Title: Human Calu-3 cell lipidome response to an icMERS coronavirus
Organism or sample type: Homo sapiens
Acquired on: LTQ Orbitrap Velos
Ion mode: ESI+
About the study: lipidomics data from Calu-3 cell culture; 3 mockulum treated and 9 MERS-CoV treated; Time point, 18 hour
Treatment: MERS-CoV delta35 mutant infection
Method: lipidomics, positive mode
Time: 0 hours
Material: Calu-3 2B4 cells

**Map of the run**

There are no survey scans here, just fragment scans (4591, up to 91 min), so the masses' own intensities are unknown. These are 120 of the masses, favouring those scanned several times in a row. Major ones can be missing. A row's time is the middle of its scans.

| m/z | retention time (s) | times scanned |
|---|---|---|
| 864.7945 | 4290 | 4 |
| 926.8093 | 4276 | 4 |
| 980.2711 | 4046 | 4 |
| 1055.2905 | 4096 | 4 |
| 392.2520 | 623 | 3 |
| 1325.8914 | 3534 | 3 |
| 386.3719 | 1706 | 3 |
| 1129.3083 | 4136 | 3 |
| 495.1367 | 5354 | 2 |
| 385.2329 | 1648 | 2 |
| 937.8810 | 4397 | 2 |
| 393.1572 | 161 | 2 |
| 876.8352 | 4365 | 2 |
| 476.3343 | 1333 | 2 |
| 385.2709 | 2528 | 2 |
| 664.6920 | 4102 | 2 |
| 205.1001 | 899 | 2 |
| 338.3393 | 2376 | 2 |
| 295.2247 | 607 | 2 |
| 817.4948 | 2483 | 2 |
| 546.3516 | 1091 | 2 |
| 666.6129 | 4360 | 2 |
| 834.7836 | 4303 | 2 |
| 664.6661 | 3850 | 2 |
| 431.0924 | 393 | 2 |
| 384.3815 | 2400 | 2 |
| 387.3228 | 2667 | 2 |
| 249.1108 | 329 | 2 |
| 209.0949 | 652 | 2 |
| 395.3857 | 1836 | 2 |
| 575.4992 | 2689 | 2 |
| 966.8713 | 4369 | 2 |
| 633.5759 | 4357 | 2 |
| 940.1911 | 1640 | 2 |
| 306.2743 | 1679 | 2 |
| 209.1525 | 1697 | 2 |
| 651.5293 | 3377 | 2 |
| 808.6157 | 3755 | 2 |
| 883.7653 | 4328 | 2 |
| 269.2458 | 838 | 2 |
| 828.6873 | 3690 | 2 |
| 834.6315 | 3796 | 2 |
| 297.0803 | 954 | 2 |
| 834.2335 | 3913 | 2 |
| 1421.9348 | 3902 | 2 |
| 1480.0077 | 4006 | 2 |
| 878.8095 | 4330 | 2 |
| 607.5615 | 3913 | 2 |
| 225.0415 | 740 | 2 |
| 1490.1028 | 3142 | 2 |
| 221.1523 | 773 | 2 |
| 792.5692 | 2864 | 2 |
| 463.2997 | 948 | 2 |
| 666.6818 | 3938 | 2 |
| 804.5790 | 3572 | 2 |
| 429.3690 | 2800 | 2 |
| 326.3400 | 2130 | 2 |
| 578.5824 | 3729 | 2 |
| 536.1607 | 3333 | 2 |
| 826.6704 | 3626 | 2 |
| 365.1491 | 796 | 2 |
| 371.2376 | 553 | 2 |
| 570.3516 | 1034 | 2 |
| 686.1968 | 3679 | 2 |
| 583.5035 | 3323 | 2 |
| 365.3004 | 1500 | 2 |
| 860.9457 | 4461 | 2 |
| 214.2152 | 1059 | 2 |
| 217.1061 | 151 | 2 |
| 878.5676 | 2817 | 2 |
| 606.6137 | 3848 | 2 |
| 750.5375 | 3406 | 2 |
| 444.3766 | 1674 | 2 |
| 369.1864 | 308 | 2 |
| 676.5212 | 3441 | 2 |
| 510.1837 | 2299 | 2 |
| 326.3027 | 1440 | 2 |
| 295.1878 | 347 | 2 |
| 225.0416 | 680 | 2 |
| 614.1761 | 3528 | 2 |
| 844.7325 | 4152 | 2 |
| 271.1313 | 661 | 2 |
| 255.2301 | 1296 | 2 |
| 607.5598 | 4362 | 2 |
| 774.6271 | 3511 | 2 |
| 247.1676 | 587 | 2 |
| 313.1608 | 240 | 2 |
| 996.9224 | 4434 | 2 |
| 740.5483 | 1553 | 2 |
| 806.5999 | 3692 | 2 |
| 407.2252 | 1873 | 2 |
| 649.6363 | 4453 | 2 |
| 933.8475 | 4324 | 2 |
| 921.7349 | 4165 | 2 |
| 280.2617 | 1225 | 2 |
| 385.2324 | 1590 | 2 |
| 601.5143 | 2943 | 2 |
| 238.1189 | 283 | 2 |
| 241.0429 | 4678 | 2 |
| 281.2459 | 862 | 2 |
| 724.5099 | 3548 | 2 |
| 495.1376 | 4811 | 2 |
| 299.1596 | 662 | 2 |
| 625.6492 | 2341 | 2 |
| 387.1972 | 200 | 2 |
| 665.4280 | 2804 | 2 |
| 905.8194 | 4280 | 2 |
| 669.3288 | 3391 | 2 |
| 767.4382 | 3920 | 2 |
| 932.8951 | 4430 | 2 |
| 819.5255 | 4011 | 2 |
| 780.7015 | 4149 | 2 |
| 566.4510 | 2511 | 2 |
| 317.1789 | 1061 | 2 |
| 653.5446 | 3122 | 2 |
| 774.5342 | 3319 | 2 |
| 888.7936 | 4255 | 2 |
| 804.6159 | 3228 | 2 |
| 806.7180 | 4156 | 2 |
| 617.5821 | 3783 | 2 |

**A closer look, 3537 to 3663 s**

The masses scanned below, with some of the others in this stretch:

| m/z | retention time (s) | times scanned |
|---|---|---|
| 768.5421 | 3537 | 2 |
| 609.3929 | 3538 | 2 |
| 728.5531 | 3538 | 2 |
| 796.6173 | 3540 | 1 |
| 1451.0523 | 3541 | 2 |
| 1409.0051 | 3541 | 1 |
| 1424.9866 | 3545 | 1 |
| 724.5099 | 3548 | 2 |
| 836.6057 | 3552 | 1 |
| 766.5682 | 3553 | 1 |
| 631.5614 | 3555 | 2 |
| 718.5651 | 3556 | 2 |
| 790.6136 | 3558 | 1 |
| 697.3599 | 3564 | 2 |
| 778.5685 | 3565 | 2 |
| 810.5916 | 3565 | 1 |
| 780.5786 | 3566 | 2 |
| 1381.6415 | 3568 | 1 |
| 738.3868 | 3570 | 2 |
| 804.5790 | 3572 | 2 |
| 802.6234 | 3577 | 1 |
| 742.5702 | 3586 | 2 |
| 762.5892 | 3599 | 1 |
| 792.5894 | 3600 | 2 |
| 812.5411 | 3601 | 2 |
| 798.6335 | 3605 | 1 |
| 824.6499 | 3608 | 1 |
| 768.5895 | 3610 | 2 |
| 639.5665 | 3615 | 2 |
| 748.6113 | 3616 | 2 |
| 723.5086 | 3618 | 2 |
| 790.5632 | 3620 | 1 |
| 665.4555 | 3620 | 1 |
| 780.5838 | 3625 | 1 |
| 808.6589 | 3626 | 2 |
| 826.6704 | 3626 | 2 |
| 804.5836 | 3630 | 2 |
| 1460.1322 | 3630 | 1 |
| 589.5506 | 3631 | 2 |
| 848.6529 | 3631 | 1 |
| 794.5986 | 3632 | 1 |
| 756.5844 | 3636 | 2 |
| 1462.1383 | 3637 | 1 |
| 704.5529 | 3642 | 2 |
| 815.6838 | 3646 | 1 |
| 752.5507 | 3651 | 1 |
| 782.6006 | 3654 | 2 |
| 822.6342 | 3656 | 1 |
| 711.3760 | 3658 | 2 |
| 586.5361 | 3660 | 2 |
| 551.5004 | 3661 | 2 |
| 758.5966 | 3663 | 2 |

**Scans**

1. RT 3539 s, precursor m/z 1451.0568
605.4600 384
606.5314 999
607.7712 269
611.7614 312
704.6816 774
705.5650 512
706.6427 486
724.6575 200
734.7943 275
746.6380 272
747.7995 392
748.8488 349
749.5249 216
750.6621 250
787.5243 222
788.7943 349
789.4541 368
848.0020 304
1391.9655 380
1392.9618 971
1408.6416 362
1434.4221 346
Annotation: Best ion formula, uncertain: C79H154NO17P2+. Much of the strong signal is not assigned to this ion.

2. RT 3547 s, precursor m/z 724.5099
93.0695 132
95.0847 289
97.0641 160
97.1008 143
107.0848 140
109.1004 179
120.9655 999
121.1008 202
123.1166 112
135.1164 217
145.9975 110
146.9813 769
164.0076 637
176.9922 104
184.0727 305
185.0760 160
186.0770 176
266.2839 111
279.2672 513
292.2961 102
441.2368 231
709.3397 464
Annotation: Fragments with one fitting formula: 135.1164 C10H15+, 123.1166 C9H15+, 121.1008 C9H13+, 109.1004 C8H13+, 107.0848 C8H11+, 97.1008 C7H13+, 95.0847 C7H11+, 93.0695 C7H9+.

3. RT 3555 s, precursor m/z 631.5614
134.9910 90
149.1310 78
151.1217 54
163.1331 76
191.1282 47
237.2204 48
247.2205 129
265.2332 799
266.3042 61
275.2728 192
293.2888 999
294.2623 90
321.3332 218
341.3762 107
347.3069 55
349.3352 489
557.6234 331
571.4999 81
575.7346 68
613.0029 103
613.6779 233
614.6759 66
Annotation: Best ion formula, uncertain: C41H75O4+.

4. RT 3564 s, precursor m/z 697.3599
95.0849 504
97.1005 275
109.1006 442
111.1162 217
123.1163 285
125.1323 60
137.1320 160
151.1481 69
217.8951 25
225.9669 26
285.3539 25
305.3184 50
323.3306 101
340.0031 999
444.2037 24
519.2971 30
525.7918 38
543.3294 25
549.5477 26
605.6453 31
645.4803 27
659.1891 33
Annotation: Fragments with one fitting formula: 151.1481 C11H19+, 137.1320 C10H17+, 125.1323 C9H17+, 123.1163 C9H15+, 111.1162 C8H15+, 109.1006 C8H13+, 97.1005 C7H13+, 95.0849 C7H11+.

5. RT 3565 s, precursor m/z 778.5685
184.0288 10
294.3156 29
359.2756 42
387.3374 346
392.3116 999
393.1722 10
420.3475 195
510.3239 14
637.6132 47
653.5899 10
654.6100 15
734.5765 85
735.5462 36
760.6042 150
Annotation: The ion is C45H81NO7P+. A better scan would help confirm this.

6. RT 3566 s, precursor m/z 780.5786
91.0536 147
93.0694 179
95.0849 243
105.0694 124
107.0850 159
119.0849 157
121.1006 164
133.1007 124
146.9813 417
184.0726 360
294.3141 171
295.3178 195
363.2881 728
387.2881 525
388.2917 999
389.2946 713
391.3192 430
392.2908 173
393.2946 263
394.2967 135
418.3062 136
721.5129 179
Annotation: Fragments with one fitting formula: 133.1007 C10H13+, 121.1006 C9H13+, 119.0849 C9H11+, 107.0850 C8H11+, 105.0694 C8H9+, 95.0849 C7H11+, 93.0694 C7H9+, 91.0536 C7H7+.

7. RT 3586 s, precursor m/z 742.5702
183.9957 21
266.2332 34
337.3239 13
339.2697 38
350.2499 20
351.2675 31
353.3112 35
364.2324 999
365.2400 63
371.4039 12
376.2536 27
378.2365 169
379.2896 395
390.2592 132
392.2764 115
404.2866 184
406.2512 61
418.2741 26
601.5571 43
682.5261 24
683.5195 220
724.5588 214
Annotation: The ion is C42H81NO7P+. A better scan would help confirm this.

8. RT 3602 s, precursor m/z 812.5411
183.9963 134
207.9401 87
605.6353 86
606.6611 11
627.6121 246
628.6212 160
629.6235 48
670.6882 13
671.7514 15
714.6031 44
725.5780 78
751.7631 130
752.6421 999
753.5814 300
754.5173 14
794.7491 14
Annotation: Best ion formula, uncertain: C44H79NO10P+. A better scan would help confirm this. Much of the strong signal is not assigned to this ion.

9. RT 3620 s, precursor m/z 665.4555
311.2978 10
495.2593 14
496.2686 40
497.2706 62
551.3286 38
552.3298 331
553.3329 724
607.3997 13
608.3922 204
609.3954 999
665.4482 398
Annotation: Precursor loses C4H8 to 609.3954. Formula candidates: C38H65O9+ 0.19.

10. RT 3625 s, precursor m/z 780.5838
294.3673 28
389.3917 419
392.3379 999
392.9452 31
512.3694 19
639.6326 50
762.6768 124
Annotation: The ion is C45H83NO7P+. A better scan would help confirm this.

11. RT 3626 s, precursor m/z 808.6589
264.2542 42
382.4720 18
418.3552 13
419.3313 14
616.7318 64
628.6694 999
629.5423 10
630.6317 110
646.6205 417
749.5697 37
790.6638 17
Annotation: The ion is C48H90NO8+. A better scan would help confirm this.

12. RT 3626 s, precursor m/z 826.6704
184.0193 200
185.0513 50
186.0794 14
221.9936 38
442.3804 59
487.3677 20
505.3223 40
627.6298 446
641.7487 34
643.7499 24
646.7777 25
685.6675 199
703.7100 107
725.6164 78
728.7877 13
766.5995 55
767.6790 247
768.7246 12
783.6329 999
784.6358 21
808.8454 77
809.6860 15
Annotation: A weak lead: HexCer 42:1;O4, C48H93NO10, [M+H-H2O]+. A better scan would help confirm this. (p = 0.66).
Annotated peaks:
  783.6329 = C46H87O9+ (C2H5N lost)
  685.6675 = C43H89O5+
  627.6298 = C43H81NO+•

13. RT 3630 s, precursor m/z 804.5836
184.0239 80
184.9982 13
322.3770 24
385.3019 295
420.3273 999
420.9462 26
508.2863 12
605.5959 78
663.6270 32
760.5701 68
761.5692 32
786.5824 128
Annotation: The ion is C47H83NO7P+. A better scan would help confirm this.

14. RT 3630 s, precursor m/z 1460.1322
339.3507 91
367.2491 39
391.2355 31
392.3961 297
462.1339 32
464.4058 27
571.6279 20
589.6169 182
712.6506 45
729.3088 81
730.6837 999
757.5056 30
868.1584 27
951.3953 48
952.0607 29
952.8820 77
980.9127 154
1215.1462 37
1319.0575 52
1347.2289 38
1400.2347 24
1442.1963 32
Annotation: Best ion formula, uncertain: C82H161N2O14P2+. Another ion of the same compound would help confirm this. Much of the strong signal is not assigned to this ion.

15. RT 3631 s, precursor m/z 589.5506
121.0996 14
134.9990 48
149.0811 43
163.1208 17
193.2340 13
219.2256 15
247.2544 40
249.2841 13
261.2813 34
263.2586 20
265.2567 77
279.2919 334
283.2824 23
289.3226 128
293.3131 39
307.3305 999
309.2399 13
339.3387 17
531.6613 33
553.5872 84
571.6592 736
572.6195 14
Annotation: The ion is C39H73O3+. A better scan would help confirm this. Much of the strong signal is not assigned to this ion.

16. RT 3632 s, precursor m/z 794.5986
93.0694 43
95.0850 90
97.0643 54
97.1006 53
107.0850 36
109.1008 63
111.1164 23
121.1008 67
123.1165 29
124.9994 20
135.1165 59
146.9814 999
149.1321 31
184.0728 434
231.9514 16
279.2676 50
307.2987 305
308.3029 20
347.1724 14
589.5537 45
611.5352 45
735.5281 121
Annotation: A weak lead: PC O-36:2, C44H86NO7P, [M+Na]+. (p = 0.65).
Annotated peaks:
  735.5281 = C41H77NaO7P+ (C3H9N lost)
  589.5537 = C39H73O3+
  307.2987 = C21H39O+
  279.2676 = C19H35O+
  146.9814 = C2H5NaO4P+
  135.1165 = C10H15+
  121.1008 = C9H13+
  109.1008 = C8H13+
  97.1006 = C7H13+
  97.0643 = C6H9O+
  95.0850 = C7H11+
  93.0694 = C7H9+

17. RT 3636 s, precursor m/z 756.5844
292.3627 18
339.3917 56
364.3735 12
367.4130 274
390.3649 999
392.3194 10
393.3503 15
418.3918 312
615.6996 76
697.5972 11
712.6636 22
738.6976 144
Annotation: The ion is C43H83NO7P+. A better scan would help confirm this.

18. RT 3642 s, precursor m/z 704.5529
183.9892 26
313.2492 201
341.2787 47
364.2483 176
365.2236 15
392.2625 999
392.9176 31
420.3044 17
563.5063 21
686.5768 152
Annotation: Best ion formula, uncertain: C39H79NO7P+. A better scan would help confirm this.

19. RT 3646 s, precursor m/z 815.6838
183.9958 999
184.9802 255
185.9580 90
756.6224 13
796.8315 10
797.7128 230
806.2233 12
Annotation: Best ion formula, uncertain: C47H94N2O6P+. The selected precursor is its M+2 isotope peak.

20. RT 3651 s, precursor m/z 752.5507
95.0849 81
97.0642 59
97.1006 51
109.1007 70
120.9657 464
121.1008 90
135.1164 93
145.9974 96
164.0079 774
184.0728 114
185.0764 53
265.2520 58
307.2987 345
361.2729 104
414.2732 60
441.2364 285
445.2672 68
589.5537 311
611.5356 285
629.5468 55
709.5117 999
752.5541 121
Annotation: Precursor loses C2H8NO4P to 611.5356. Fragments with one fitting formula: 135.1164 C10H15+, 121.1008 C9H13+, 109.1007 C8H13+, 97.1006 C7H13+, 97.0642 C6H9O+, 95.0849 C7H11+.

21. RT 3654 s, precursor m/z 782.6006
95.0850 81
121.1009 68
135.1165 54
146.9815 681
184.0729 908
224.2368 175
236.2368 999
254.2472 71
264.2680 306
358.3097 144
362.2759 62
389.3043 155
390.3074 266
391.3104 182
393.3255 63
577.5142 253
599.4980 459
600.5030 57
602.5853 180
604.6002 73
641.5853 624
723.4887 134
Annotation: Best ion formula, uncertain: C45H85NO7P+. (p = 0.84). Likely class: Glycerophospholipids.
Annotated peaks:
  641.5853 = C43H77O3+
  604.6002 = C40H78NO2+
  602.5853 = C40H76NO2+
  389.3043 = C25H41O3+
  358.3097 = C24H40NO+
  264.2680 = C18H34N+
  254.2472 = C16H32NO+
  236.2368 = C16H30N+
  224.2368 = C15H30N+
  184.0729 = C5H15NO4P+
  135.1165 = C10H15+
  121.1009 = C9H13+
  95.0850 = C7H11+

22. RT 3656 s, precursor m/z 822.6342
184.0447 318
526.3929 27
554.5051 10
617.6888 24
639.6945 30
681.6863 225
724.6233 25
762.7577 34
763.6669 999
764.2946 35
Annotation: Best ion formula, uncertain: C48H89NO7P+. A better scan would help confirm this.

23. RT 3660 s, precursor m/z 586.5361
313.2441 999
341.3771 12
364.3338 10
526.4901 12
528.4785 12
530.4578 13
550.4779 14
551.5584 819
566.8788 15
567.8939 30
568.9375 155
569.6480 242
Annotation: The ion is C35H72NO5+. A better scan would help confirm this. Much of the strong signal is not assigned to this ion.

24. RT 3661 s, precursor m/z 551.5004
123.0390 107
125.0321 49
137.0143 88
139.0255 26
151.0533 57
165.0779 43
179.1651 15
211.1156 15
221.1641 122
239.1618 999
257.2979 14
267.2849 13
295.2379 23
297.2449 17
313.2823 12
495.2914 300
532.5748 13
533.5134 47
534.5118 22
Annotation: Best ion formula, uncertain: C35H67O4+. A better scan would help confirm this.

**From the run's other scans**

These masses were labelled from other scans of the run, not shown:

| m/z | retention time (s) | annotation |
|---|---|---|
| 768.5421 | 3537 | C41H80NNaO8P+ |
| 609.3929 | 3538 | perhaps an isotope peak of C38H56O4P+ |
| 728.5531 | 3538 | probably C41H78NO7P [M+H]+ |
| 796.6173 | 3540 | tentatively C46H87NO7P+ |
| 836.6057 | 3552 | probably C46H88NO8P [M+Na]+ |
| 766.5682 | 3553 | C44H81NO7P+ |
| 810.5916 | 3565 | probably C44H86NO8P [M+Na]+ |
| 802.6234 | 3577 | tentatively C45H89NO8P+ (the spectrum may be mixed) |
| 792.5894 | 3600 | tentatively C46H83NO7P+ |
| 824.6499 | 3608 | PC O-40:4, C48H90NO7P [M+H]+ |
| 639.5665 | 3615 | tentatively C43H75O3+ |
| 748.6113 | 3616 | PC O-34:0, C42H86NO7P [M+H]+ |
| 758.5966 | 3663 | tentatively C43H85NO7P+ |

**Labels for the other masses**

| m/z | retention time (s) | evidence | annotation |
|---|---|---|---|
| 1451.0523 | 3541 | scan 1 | tentatively C79H154NO17P2+ (the spectrum may be mixed) |
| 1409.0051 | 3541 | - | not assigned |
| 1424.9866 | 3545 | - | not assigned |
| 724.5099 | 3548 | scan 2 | not assigned |
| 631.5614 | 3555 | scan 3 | tentatively C41H75O4+ |
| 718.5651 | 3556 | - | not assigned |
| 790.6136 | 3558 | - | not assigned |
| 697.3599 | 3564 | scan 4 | not assigned |
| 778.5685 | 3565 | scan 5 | probably C45H81NO7P+ |
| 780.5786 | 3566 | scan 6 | not assigned |
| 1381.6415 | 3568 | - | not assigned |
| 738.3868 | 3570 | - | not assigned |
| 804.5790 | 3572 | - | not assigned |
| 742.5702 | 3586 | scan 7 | probably C42H81NO7P+ |
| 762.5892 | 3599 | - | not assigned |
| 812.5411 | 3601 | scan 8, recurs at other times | tentatively C44H79NO10P+ (the spectrum may be mixed) (perhaps background, or a peak's tail) |
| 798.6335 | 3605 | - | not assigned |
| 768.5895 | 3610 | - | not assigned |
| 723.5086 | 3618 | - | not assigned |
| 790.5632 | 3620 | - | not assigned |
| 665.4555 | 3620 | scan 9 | not assigned |
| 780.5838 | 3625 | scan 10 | probably C45H83NO7P+ |
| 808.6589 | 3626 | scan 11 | probably C48H90NO8+ |
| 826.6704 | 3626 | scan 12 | tentatively HexCer 42:1;O4, C48H93NO10 [M+H-H2O]+ |
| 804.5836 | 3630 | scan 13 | probably C47H83NO7P+ |
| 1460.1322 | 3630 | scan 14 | tentatively C82H161N2O14P2+ (the spectrum may be mixed) |
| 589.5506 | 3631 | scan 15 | probably C39H73O3+ (the spectrum may be mixed) |
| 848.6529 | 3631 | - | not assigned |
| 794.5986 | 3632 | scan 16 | tentatively PC O-36:2, C44H86NO7P [M+Na]+ |
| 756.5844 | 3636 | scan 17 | probably C43H83NO7P+ |
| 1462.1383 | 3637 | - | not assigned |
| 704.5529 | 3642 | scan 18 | tentatively C39H79NO7P+ |
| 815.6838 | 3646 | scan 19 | perhaps an isotope peak of C47H94N2O6P+ |
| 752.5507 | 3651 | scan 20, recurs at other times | not assigned (perhaps background, or a peak's tail) |
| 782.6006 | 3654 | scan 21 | tentatively C45H85NO7P+ |
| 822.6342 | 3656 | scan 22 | tentatively C48H89NO7P+ |
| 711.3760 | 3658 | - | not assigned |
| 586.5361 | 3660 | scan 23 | probably C35H72NO5+ (the spectrum may be mixed) |
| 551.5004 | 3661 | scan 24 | tentatively C35H67O4+ |